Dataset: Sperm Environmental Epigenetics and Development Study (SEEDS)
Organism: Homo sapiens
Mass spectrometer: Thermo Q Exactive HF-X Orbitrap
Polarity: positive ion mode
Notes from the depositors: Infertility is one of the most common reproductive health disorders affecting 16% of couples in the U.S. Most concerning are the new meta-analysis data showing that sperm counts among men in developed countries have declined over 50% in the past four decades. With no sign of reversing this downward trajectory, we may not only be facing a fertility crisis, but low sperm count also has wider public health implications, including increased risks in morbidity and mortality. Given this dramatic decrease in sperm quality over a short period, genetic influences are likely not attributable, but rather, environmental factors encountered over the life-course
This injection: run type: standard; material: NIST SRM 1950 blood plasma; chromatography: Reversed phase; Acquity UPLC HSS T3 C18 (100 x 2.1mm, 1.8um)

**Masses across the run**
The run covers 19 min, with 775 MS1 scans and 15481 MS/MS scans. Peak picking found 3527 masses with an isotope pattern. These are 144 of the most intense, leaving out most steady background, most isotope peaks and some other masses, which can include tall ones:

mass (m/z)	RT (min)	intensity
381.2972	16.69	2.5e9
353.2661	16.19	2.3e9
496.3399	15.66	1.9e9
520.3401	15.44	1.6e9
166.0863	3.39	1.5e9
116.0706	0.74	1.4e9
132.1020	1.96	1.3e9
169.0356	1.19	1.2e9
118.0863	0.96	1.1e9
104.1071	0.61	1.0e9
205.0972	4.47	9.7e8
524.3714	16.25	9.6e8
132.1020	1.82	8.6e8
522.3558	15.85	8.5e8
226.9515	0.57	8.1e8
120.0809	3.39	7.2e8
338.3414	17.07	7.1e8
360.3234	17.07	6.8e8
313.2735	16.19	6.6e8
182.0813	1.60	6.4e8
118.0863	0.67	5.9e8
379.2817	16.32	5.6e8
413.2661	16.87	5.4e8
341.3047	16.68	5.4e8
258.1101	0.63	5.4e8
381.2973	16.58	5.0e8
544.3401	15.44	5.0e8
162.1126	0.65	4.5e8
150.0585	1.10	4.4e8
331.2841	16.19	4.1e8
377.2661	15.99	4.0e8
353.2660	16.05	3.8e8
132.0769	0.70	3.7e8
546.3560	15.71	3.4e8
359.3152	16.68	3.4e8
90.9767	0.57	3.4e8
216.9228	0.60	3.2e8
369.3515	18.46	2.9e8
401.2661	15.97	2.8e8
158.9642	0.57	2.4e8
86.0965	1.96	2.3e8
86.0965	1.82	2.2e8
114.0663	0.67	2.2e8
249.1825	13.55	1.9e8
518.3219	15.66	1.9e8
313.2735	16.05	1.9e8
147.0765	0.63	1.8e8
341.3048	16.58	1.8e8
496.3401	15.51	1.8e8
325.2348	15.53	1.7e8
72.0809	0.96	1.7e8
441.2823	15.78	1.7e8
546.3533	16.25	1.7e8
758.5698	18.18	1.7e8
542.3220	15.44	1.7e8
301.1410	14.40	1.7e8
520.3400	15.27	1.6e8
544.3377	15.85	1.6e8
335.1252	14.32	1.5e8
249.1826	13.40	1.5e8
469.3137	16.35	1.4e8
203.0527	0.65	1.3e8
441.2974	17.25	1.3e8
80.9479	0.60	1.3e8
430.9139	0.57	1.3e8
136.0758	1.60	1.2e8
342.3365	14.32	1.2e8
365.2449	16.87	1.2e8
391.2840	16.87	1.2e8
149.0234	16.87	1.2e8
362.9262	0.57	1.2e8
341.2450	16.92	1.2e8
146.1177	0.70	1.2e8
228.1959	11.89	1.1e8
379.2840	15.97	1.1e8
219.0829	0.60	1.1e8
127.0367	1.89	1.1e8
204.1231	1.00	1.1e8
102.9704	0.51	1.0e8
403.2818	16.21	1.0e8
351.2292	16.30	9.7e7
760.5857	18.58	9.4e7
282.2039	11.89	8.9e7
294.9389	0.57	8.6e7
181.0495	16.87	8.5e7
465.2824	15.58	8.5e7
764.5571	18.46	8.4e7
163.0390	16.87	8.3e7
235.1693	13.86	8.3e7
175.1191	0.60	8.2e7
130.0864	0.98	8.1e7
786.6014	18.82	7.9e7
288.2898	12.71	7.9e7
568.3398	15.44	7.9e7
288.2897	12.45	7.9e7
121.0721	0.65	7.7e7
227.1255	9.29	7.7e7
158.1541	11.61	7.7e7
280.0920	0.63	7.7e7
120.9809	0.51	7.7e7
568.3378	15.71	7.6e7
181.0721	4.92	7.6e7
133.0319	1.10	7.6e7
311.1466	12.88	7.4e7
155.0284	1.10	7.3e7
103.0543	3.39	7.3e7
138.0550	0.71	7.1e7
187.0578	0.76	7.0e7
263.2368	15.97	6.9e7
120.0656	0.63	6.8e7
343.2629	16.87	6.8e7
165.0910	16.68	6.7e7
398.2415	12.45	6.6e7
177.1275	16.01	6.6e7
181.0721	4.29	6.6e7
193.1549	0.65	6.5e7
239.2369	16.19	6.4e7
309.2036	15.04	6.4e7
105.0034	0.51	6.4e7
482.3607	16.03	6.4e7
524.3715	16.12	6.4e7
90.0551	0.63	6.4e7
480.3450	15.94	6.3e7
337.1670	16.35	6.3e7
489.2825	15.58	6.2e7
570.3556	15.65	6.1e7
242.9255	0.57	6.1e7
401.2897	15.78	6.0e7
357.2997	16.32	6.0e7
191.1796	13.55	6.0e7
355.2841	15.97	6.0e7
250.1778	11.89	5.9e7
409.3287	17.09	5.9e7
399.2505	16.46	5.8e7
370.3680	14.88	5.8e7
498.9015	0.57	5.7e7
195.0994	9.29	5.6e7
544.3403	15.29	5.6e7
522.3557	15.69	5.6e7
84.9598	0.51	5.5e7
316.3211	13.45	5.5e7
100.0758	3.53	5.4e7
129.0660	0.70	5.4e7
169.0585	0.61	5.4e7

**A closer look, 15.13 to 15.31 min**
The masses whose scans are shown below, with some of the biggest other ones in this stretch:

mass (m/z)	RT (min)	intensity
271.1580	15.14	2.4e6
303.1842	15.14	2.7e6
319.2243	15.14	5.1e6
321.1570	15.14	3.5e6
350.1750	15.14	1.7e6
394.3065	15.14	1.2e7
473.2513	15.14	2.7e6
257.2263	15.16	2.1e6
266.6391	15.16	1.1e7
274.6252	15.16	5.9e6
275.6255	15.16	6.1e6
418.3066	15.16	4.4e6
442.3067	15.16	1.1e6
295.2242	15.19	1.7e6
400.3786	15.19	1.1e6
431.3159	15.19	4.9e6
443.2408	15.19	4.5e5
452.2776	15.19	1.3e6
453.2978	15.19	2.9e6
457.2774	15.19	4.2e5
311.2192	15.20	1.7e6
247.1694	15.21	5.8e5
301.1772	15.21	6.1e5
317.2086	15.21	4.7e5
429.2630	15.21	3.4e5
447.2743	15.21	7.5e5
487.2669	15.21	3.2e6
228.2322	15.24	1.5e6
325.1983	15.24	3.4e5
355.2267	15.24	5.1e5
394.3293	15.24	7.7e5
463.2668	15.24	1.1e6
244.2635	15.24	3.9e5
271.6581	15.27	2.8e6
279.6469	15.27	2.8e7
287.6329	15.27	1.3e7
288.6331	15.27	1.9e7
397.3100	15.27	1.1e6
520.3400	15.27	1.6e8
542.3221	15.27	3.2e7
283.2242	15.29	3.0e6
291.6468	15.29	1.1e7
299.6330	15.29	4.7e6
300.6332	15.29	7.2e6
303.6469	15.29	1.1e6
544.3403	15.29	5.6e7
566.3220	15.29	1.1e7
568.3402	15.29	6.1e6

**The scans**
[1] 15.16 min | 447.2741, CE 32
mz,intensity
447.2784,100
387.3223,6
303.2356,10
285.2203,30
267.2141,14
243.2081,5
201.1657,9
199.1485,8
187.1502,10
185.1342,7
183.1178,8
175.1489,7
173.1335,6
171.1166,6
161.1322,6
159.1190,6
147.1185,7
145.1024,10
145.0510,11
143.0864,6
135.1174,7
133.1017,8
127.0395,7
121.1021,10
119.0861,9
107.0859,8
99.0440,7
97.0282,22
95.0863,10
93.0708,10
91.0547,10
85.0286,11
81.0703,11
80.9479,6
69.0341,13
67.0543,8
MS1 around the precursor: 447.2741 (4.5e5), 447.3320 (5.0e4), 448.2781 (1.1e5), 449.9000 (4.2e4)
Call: Neutral losses: C6H10O5 to 285.2203. Fragments with one fitting formula: 171.1166 C13H15+, 161.1322 C12H17+, 145.0510 C7H5N4+, 135.1174 C10H15+, 133.1017 C10H13+, 127.0395 C6H7O3+, 119.0861 C9H11+, 107.0859 C8H11+, 99.0440 C5H7O2+, 97.0282 C5H5O2+, 91.0547 C7H7+, 85.0286 C4H5O2+, 81.0703 C6H9+, 69.0341 C4H5O+, 67.0543 C5H7+. No confident formula. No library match.

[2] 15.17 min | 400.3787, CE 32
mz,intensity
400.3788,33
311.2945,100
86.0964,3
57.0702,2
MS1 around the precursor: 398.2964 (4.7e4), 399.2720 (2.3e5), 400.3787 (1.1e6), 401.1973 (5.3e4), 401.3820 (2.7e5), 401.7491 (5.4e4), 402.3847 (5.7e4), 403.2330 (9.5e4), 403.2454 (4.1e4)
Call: Ion C24H50NO3+, likely [M]+ of C24H50NO3; structure open.
Possible structures for C24H50NO3 [M]+ (probability):
  2-hydroxyethyl-dimethyl-(2-octadecanoyloxyethyl)azanium, CCCCCCCCCCCCCCCCCC(=O)OCC[N+](C)(C)CCO, p=0.49
  none of these, p=0.51
Peaks:
  311.2945: C20H39O2+ (loss of C4H11NO)
  400.3788: C24H50NO3+ (precursor)

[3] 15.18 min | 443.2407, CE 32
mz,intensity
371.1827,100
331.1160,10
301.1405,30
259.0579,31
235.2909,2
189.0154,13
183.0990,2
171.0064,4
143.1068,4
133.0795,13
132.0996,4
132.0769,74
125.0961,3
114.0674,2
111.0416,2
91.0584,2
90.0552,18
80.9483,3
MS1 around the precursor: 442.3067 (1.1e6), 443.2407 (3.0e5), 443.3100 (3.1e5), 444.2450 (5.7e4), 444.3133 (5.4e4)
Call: Ion C24H36NaO6+, likely [M+Na]+ of C24H36O6; structure open. Likely class: Benzene and substituted derivatives. The spectrum may be mixed.
Peaks:
  189.0154: C8H6NaO4+
  259.0579: C12H12NaO5+ (loss of C12H24O)
  301.1405: C16H22NaO4+ (loss of C8H14O2)
  331.1160: C16H20NaO6+ (loss of C8H16)
  371.1827: C20H28NaO5+ (loss of C4H8O)

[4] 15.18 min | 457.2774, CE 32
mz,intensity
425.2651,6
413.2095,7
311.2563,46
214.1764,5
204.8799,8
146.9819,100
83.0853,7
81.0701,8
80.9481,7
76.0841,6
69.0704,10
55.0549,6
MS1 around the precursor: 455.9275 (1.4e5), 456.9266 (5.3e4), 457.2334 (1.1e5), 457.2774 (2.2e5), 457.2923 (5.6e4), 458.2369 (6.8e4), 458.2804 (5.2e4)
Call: Fragments with one fitting formula: 83.0853 C6H11+, 81.0701 C6H9+, 69.0704 C5H9+. No confident formula. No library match.

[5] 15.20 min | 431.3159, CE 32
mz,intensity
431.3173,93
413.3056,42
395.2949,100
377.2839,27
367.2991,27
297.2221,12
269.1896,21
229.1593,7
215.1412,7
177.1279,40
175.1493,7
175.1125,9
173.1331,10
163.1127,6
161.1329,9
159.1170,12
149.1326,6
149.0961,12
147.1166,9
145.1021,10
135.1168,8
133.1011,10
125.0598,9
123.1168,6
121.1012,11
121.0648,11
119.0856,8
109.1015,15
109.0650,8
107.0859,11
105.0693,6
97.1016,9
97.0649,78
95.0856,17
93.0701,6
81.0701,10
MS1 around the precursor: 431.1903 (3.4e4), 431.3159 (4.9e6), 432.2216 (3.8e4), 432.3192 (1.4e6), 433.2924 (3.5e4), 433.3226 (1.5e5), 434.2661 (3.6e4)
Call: [M+H]+ of C27H42O4: CC(CCCC(C)C1CCC2C3C(O)CC4=CC(=O)CCC4(C)C3CCC12C)C(=O)O. Likely class: Steroids and steroid derivatives.
Possible structures for C27H42O4 [M+H]+ (probability):
  CC(CCCC(C)C1CCC2C3C(O)CC4=CC(=O)CCC4(C)C3CCC12C)C(=O)O, p=0.95
  none of these, p=0.05
Peaks:
  81.0701: C6H9+
  93.0701: C7H9+
  95.0856: C7H11+
  97.0649: C6H9O+
  97.1016: C7H13+
  105.0693: C8H9+
  107.0859: C8H11+
  109.0650: C7H9O+
  109.1015: C8H13+
  119.0856: C9H11+
  121.0648: C8H9O+
  121.1012: C9H13+
  123.1168: C9H15+
  125.0598: C7H9O2+
  133.1011: C10H13+
  135.1168: C10H15+
  145.1021: C11H13+
  147.1166: C11H15+
  149.0961: C10H13O+
  149.1326: C11H17+
  159.1170: C12H15+
  161.1329: C12H17+
  163.1127: C11H15O+
  173.1331: C13H17+
  175.1125: C12H15O+
  175.1493: C13H19+
  177.1279: C12H17O+
  229.1593: C16H21O+
  269.1896: C19H25O+ (loss of C8H18O3)
  297.2221: C21H29O+ (loss of C6H14O3)
  367.2991: C26H39O+ (loss of CH2O2 + H2O)
  377.2839: C27H37O+ (loss of 3 H2O)
  395.2949: C27H39O2+ (loss of 2 H2O)
  413.3056: C27H41O3+ (loss of H2O)
  431.3173: C27H43O4+ (precursor)

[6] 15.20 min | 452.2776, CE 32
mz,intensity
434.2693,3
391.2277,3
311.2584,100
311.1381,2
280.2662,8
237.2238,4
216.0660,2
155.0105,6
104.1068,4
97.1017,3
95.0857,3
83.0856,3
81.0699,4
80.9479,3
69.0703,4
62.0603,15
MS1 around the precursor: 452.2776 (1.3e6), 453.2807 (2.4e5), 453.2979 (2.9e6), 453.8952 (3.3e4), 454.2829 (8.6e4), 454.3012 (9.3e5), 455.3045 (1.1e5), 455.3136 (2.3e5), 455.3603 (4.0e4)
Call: LPE 16:1, C21H42NO7P, [M+H]+; lysophosphatidylethanolamine by its class-specific fragments.
Peaks:
  62.0603: C2H8NO+
  155.0105: C3H8O5P+
  311.2584: C19H35O3+ (loss of C2H8NO4P)

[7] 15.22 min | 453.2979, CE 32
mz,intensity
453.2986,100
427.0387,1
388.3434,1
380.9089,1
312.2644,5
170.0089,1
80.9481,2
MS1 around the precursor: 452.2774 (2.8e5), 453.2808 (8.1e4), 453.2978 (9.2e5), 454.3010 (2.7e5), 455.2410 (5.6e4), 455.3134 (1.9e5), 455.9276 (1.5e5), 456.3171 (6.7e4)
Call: Comes out with scan 5, and the two masses fit one molecule, C27H42O4, as [M+H]+ there and [M+Na]+ here. That would make the ion C27H42NaO4+.

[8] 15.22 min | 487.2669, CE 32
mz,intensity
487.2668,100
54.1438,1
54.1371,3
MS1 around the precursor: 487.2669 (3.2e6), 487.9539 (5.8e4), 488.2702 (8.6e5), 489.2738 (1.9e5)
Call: Best ion formula, uncertain: C26H40NaO7+. This scan alone may not settle the call.

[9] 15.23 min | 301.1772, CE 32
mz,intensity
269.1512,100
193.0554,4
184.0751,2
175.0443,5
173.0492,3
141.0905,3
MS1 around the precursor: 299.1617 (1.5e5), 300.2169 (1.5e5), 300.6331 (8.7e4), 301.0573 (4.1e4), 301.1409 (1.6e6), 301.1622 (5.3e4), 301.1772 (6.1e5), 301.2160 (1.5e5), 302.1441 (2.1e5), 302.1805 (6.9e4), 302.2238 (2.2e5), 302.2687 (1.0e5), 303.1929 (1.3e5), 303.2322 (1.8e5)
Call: Neutral losses: CH4O to 269.1512. No confident formula. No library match. The spectrum may be mixed.

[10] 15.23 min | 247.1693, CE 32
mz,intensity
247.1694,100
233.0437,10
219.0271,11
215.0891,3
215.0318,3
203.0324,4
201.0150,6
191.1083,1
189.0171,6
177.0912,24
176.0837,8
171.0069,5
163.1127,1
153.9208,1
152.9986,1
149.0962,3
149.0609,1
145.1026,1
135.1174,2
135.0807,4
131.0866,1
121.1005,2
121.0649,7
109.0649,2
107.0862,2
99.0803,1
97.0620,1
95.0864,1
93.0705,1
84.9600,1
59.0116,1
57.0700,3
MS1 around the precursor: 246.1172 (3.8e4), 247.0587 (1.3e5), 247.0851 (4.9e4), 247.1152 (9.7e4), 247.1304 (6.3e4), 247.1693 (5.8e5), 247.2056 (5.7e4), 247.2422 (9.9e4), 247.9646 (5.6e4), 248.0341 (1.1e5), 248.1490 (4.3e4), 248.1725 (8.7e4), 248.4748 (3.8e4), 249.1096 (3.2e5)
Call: Best ion formula, uncertain: C16H23O2+.
Peaks:
  57.0700: C4H9+ (loss of C12H14O2)
  93.0705: C7H9+ (loss of C9H14O2)
  95.0864: C7H11+ (loss of C9H12O2)
  99.0803: C6H11O+ (loss of C10H12O)
  107.0862: C8H11+ (loss of C8H12O2)
  109.0649: C7H9O+ (loss of C9H14O)
  121.0649: C8H9O+ (loss of C8H14O)
  121.1005: C9H13+ (loss of C7H10O2)
  131.0866: C10H11+ (loss of C6H12O2)
  135.0807: C9H11O+ (loss of C7H12O)
  135.1174: C10H15+ (loss of C6H8O2)
  149.0962: C10H13O+ (loss of C6H10O)
  163.1127: C11H15O+ (loss of C5H8O)
  176.0837: C11H12O2+•
  177.0912: C11H13O2+ (loss of C5H10)
  247.1694: C16H23O2+ (precursor)

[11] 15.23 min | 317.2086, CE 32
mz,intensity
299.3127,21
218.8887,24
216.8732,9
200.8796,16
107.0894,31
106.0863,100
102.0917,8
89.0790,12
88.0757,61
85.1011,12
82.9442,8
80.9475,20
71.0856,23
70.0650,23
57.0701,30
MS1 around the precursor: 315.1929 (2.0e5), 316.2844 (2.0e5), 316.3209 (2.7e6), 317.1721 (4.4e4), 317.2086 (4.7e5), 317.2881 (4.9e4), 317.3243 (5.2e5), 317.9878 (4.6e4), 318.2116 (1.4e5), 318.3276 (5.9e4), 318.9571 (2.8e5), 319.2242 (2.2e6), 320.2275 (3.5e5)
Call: Fragments with one fitting formula: 106.0863 C4H12NO2+, 102.0917 C5H12NO+, 88.0757 C4H10NO+, 85.1011 C6H13+, 71.0856 C5H11+, 70.0650 C4H8N+, 57.0701 C4H9+. No confident formula. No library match. The spectrum may be mixed.

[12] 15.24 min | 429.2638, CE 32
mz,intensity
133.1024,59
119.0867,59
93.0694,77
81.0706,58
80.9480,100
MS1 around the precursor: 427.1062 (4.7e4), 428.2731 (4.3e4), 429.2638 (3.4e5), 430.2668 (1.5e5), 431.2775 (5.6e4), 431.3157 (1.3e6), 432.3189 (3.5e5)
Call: Best ion formula, uncertain: C26H37O5+.

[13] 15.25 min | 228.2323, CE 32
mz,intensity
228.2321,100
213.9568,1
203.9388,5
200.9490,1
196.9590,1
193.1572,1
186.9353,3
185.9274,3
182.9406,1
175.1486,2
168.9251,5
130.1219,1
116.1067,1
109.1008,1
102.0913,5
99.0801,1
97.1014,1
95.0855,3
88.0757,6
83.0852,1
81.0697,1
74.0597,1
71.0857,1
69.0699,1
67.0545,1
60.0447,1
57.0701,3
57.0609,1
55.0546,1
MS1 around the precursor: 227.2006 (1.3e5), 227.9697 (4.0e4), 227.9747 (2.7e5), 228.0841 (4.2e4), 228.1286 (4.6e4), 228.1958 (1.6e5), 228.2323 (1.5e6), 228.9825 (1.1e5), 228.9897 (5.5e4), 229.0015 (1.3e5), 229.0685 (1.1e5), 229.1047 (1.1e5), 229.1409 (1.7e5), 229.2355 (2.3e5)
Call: [M+H]+ of C14H29NO; a weak lead is Tetradecanamide, CCCCCCCCCCCCCC(N)=O or something close to it. Likely class: Fatty Acyls. This scan alone may not settle the call.
Peaks:
  55.0546: C4H7+ (loss of C10H23NO)
  57.0701: C4H9+ (loss of C10H21NO)
  60.0447: C2H6NO+ (loss of C12H24)
  67.0545: C5H7+
  69.0699: C5H9+ (loss of C9H21NO)
  71.0857: C5H11+ (loss of C9H19NO)
  74.0597: C3H8NO+ (loss of C11H22)
  81.0697: C6H9+
  83.0852: C6H11+ (loss of C8H19NO)
  88.0757: C4H10NO+ (loss of C10H20)
  95.0855: C7H11+
  97.1014: C7H13+ (loss of C7H17NO)
  99.0801: C6H11O+ (loss of C8H19N)
  102.0913: C5H12NO+ (loss of C9H18)
  109.1008: C8H13+
  116.1067: C6H14NO+ (loss of C8H16)
  130.1219: C7H16NO+ (loss of C7H14)
  228.2321: C14H30NO+ (precursor)

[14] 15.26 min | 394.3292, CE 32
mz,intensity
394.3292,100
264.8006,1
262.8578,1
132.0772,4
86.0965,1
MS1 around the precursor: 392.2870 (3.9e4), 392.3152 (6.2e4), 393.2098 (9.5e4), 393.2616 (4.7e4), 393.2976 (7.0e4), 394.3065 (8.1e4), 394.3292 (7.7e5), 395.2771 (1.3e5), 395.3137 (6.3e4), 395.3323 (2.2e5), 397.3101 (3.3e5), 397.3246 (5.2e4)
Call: Composition C22H45NNaO3+; not identified further. This ion alone may not settle the call.

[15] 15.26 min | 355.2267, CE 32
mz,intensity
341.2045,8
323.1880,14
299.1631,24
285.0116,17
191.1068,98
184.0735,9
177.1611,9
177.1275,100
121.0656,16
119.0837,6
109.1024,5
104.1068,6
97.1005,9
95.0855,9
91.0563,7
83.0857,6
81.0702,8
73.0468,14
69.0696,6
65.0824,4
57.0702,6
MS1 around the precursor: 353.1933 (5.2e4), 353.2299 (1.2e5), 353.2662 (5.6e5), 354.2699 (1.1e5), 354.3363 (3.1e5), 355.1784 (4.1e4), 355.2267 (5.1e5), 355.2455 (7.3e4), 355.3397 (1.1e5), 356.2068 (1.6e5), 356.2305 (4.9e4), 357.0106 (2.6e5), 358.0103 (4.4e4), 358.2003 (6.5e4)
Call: Neutral losses: C4H8 to 299.1631. Formula candidates: C23H31O3+ 0.65. If C23H31O3+: peaks explained: 191.1068 C12H15O2+, 177.1275 C12H17O+, 121.0656 C8H9O+, 97.1005 C7H13+, 95.0855 C7H11+, 83.0857 C6H11+, 81.0702 C6H9+, 69.0696 C5H9+, 57.0702 C4H9+. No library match.

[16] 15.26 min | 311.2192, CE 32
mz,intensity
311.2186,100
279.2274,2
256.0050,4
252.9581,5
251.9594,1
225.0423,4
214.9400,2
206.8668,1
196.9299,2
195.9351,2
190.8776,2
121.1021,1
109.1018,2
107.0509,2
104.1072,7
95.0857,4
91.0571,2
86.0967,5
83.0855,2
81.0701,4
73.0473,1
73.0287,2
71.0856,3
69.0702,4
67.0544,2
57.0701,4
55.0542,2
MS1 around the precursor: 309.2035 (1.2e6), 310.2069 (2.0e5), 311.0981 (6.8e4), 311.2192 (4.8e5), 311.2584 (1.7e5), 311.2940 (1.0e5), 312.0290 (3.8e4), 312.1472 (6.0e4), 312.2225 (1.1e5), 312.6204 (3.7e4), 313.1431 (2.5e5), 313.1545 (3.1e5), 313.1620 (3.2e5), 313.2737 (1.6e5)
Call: Fragments with one fitting formula: 109.1018 C8H13+, 104.1072 C5H14NO+, 95.0857 C7H11+, 86.0967 C5H12N+, 83.0855 C6H11+, 81.0701 C6H9+, 73.0287 C3H5O2+, 71.0856 C5H11+, 69.0702 C5H9+, 67.0544 C5H7+, 57.0701 C4H9+, 55.0542 C4H7+. No confident formula. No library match.

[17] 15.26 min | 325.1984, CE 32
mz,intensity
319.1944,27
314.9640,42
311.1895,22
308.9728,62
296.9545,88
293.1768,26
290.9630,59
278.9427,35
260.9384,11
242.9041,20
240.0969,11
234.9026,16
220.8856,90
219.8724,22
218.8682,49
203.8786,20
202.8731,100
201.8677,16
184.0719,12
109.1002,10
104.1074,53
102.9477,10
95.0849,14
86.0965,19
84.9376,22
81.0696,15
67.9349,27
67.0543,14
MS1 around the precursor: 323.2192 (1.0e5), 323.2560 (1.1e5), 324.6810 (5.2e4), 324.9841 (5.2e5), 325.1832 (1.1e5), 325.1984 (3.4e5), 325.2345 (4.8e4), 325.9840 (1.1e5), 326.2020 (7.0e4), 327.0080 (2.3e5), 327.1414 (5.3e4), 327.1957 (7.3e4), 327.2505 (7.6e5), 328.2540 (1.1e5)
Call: Fragments with one fitting formula: 104.1074 C5H14NO+, 86.0965 C5H12N+, 81.0696 C6H9+, 67.0543 C5H7+. No confident formula. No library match. The spectrum may be mixed.

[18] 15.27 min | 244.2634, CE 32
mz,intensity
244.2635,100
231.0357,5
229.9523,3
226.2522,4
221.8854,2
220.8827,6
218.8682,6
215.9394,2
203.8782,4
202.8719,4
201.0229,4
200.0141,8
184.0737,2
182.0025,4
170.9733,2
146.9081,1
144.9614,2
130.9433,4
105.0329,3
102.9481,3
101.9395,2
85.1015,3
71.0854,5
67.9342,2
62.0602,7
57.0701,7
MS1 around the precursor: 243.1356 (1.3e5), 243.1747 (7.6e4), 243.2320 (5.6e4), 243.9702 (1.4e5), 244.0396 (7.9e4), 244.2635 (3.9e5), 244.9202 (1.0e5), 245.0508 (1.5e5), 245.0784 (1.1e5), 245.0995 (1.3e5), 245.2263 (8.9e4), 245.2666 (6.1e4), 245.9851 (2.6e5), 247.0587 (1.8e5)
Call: Ion C15H34NO+, likely [M+H]+ of C15H33NO; structure open.

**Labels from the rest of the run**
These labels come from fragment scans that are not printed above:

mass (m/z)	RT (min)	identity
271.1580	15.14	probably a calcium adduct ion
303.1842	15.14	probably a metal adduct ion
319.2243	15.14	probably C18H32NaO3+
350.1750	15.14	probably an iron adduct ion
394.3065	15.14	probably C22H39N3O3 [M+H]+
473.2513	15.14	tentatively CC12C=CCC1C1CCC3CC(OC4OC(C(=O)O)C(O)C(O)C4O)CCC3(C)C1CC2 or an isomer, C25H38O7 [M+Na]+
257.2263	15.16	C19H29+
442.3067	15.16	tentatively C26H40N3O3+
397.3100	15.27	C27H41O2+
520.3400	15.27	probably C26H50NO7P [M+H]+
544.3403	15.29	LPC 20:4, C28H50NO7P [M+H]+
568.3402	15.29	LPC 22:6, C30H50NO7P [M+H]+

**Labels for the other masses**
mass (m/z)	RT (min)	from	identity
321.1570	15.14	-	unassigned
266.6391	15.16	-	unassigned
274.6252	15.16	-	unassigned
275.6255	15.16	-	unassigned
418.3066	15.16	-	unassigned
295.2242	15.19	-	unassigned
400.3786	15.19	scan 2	probably C24H50NO3 [M]+
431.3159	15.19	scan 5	CC(CCCC(C)C1CCC2C3C(O)CC4=CC(=O)CCC4(C)C3CCC12C)C(=O)O, C27H42O4 [M+H]+
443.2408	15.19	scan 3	probably C24H36O6 [M+Na]+ (the spectrum may be mixed)
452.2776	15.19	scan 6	LPE 16:1, C21H42NO7P [M+H]+
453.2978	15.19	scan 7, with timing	probably [M+Na]+ of the molecule that gives 431.3159 (C27H42O4)
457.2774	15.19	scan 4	unassigned
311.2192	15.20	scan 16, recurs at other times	unassigned (perhaps background, or a peak's tail)
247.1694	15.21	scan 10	tentatively C16H23O2+
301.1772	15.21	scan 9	unassigned
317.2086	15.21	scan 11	unassigned
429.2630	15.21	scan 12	tentatively C26H37O5+
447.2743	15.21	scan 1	unassigned
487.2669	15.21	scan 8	tentatively C26H40NaO7+
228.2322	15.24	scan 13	tentatively Tetradecanamide or an isomer, C14H29NO [M+H]+, usually a lab contaminant
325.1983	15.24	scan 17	unassigned
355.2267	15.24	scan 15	unassigned
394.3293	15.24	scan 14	probably C22H45NNaO3+
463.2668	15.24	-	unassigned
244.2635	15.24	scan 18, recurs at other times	probably C15H33NO [M+H]+ (perhaps background, or a peak's tail)
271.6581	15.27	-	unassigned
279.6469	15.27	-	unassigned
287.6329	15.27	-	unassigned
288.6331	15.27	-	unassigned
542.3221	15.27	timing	probably [M+Na]+ of the molecule that gives 520.3400 (C26H50NO7P)
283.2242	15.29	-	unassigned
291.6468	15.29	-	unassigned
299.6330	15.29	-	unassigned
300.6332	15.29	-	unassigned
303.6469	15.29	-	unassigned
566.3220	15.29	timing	probably [M+Na]+ of the molecule that gives 544.3403 (LPC 20:4)

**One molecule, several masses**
- At 15.19 min, 2 masses probably come from one molecule, CC(CCCC(C)C1CCC2C3C(O)CC4=CC(=O)CCC4(C)C3CCC12C)C(=O)O (C27H42O4): 431.3159 [M+H]+ and 453.2978 [M+Na]+.
- At 15.27 min, 2 masses probably come from one molecule, C26H50NO7P: 520.3400 [M+H]+ and 542.3221 [M+Na]+.
- At 15.29 min, 2 masses probably come from one molecule, LPC 20:4 (C28H50NO7P): 544.3403 [M+H]+ and 566.3220 [M+Na]+.